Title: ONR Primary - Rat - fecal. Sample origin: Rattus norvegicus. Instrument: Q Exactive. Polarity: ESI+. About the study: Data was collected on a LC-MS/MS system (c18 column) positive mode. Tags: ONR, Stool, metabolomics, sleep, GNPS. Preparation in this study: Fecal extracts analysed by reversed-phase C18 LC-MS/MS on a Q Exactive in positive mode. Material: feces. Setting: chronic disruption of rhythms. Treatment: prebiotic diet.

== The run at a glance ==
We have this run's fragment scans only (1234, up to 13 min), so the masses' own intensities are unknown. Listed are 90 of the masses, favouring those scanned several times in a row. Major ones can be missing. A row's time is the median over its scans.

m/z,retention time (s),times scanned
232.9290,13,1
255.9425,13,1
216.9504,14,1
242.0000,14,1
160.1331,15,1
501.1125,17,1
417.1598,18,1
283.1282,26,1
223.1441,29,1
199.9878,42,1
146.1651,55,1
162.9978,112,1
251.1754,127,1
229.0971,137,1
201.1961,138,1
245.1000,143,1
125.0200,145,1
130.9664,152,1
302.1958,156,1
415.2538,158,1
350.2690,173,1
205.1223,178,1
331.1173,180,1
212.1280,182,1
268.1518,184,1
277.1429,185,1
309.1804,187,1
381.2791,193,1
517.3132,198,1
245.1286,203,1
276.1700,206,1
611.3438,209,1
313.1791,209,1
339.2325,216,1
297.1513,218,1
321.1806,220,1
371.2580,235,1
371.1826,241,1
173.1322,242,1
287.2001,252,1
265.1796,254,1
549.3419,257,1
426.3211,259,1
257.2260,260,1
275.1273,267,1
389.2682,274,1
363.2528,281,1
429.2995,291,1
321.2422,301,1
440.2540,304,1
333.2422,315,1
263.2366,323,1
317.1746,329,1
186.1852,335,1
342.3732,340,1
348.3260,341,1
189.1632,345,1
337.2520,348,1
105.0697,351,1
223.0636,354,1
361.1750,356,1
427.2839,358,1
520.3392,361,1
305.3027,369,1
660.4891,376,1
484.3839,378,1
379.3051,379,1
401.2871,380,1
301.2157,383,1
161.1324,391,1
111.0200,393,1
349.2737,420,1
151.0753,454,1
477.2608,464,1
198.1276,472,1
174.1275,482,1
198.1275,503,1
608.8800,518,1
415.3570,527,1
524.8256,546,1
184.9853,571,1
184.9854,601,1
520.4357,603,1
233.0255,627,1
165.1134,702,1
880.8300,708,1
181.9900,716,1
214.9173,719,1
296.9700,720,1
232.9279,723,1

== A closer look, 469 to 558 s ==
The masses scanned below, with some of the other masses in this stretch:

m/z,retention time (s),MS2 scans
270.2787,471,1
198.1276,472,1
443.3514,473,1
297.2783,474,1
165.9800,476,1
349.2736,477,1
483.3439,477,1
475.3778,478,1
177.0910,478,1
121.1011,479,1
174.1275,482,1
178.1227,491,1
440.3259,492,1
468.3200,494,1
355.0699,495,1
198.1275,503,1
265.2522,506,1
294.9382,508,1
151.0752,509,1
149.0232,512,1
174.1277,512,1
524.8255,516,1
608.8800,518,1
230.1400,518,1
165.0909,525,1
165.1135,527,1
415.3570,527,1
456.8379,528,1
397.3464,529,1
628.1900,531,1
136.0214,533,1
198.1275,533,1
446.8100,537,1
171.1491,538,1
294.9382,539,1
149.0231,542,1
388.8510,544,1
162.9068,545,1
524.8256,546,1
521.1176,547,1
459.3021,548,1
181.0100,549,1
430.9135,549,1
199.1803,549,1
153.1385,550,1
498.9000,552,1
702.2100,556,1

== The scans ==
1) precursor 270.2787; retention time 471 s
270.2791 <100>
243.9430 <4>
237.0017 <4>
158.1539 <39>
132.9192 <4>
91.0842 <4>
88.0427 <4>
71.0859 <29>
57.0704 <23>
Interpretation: Likely formula C17H35NO ([M+H]+, ion C17H36NO+). (p = 0.96).
Annotated peaks:
- 270.2791 = C17H36NO+ (precursor)
- 158.1539 = C9H20NO+
- 71.0859 = C5H11+
- 57.0704 = C4H9+
Chance of each structure for C17H35NO [M+H]+:
- N,N-bis(2-ethylhexyl)formamide, CCCCC(CC)CN(C=O)CC(CC)CCCC: 0.28
- N,N-dioctylformamide, CCCCCCCCN(C=O)CCCCCCCC: 0.06
- N-octylnonanamide, CCCCCCCCNC(=O)CCCCCCCC: 0.04
- something else: 0.62

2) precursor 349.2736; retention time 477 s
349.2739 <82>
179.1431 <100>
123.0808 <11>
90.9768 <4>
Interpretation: Composition C22H37O3+; not identified further. (p = 1.00).
Annotated peaks:
- 349.2739 = C22H37O3+ (precursor)
- 179.1431 = C12H19O+
- 123.0808 = C8H11O+

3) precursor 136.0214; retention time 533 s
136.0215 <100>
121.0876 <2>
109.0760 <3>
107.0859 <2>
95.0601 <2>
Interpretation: Best ion formula, uncertain: C7H6NS+. A better scan would help confirm this.

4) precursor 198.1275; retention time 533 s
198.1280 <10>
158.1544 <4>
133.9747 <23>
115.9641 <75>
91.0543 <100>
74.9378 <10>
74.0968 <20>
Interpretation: Composition C14H16N+; not identified further.

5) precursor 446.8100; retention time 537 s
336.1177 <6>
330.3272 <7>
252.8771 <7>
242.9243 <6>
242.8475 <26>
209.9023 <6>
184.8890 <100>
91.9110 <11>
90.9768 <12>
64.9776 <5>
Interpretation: Reads as inorganic or metal-containing ion. (p = 0.80)

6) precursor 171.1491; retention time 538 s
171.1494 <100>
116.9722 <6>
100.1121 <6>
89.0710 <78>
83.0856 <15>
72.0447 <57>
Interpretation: Tentatively 3-Cyclohexyl-1,1-dimethylurea, CN(C)C(=O)NC1CCCCC1 (C9H18N2O, [M+H]+). (p = 0.59).
Annotated peaks:
- 171.1494 = C9H19N2O+ (precursor)
- 100.1121 = C6H14N+ loss of C3H5NO
- 89.0710 = C3H9N2O+ loss of C6H10
- 83.0856 = C6H11+ loss of C3H8N2O
- 72.0447 = C3H6NO+ loss of C6H13N
Chance of each structure for C9H18N2O [M+H]+:
- 3-Cyclohexyl-1,1-dimethylurea, CN(C)C(=O)NC1CCCCC1: 0.59
- something else: 0.41

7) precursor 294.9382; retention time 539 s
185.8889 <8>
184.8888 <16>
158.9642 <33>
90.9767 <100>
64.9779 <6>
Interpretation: Reads as salt cluster ion. (p = 0.80)

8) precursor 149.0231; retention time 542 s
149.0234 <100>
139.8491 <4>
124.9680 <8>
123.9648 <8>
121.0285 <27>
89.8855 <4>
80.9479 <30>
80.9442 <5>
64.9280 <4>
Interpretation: Composition C8H5O3+; not identified further.

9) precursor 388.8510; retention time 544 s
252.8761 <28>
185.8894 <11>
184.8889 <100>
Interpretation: Reads as inorganic or metal-containing ion. (p = 0.80)

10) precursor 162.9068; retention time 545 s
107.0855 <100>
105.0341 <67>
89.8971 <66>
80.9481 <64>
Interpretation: Reads as inorganic or metal-containing ion. A better scan would help confirm this. (p = 0.74)

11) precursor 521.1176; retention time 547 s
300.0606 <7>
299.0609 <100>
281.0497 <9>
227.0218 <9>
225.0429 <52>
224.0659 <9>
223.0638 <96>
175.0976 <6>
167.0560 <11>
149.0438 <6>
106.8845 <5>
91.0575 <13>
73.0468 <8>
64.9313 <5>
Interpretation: Reads as siloxane background ion. (p = 0.95)

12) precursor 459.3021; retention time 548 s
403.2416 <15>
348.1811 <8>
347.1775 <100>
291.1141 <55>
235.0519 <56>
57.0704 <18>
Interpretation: Likely formula C28H43O3P ([M+H]+, ion C28H44O3P+). (p = 0.90). Likely class: Benzene and substituted derivatives.
Annotated peaks:
- 347.1775 = C20H28O3P+
- 291.1141 = C16H20O3P+
- 235.0519 = C12H12O3P+
- 57.0704 = C4H9+
Chance of each structure for C28H43O3P [M+H]+:
- bis(2,4-ditert-butylphenyl) hydrogen phosphite, CC(C)(C)c1ccc(OP(O)Oc2ccc(C(C)(C)C)cc2C(C)(C)C)c(C(C)(C)C)c1: 0.49
- bis(3,5-ditert-butylphenyl) hydrogen phosphite, CC(C)(C)c1cc(OP(O)Oc2cc(C(C)(C)C)cc(C(C)(C)C)c2)cc(C(C)(C)C)c1: 0.03
- bis(3,4-ditert-butylphenyl) hydrogen phosphite, CC(C)(C)c1ccc(OP(O)Oc2ccc(C(C)(C)C)c(C(C)(C)C)c2)cc1C(C)(C)C: 0.03
- something else: 0.45

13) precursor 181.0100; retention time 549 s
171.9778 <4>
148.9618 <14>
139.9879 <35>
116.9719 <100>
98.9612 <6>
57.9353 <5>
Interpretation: Reads as inorganic or metal-containing ion. (p = 0.80)

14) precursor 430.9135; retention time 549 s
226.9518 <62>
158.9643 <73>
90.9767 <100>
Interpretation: Reads as salt cluster ion. (p = 0.84)

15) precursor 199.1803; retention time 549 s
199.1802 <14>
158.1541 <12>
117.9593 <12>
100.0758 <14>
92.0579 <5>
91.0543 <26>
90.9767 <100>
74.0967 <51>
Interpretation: Best ion formula, uncertain: C11H23N2O+.

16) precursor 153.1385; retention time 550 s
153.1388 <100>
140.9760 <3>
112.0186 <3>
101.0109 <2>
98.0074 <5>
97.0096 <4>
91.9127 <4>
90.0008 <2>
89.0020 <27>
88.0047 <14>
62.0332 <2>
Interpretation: Composition C9H17N2+; not identified further. This ion alone may not settle the call.

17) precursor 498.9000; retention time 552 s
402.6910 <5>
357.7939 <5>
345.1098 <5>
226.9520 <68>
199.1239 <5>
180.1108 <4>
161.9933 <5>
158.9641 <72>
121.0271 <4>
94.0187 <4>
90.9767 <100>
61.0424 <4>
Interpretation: Reads as salt cluster ion. (p = 0.96)

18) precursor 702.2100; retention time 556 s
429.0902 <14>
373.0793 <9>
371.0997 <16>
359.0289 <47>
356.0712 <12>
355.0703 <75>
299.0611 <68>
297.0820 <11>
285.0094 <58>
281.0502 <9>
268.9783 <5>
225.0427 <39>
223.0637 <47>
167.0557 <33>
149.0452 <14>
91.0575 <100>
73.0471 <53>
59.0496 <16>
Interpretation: Reads as siloxane background ion. (p = 0.95)

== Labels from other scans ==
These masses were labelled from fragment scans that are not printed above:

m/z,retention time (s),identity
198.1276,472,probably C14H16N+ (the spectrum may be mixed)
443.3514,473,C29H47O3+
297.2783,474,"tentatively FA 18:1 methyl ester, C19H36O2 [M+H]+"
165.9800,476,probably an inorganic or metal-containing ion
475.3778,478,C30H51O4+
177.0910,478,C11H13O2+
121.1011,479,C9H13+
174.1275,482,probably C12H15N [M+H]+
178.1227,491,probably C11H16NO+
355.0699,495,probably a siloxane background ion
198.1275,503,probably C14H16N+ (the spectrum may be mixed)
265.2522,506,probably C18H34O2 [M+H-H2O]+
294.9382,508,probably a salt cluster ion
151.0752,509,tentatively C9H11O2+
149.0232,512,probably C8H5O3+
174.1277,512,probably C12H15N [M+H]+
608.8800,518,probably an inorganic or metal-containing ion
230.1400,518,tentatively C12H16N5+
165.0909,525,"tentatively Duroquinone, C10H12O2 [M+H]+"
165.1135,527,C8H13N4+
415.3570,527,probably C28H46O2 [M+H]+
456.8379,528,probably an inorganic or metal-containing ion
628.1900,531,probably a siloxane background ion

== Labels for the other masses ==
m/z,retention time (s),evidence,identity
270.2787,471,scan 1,probably C17H35NO [M+H]+
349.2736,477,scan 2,C22H37O3+
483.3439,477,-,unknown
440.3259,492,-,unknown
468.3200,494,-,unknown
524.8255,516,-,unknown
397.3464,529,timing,probably [M+H-H2O]+ of the molecule that gives 415.3570 (C28H46O2)
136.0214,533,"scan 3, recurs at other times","tentatively C7H6NS+ (perhaps background, or a peak's tail)"
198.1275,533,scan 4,probably C14H16N+
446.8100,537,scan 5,probably an inorganic or metal-containing ion
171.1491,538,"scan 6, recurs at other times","tentatively 3-Cyclohexyl-1,1-dimethylurea, C9H18N2O [M+H]+ (perhaps background, or a peak's tail)"
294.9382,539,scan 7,probably a salt cluster ion
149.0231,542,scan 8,probably C8H5O3+
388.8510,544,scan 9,probably an inorganic or metal-containing ion
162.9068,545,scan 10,probably an inorganic or metal-containing ion
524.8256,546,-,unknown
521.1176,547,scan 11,probably a siloxane background ion
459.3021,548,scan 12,probably C28H43O3P [M+H]+
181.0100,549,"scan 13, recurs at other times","probably an inorganic or metal-containing ion (perhaps background, or a peak's tail)"
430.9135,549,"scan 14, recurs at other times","probably a salt cluster ion (perhaps background, or a peak's tail)"
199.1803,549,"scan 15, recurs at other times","tentatively C11H23N2O+ (perhaps background, or a peak's tail)"
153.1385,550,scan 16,probably C9H17N2+
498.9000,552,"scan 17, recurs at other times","probably a salt cluster ion (perhaps background, or a peak's tail)"
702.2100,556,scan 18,probably a siloxane background ion

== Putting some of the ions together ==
- At 527 s, 2 masses probably come from one molecule, C28H46O2: 415.3570 [M+H]+ and 397.3464 [M+H-H2O]+.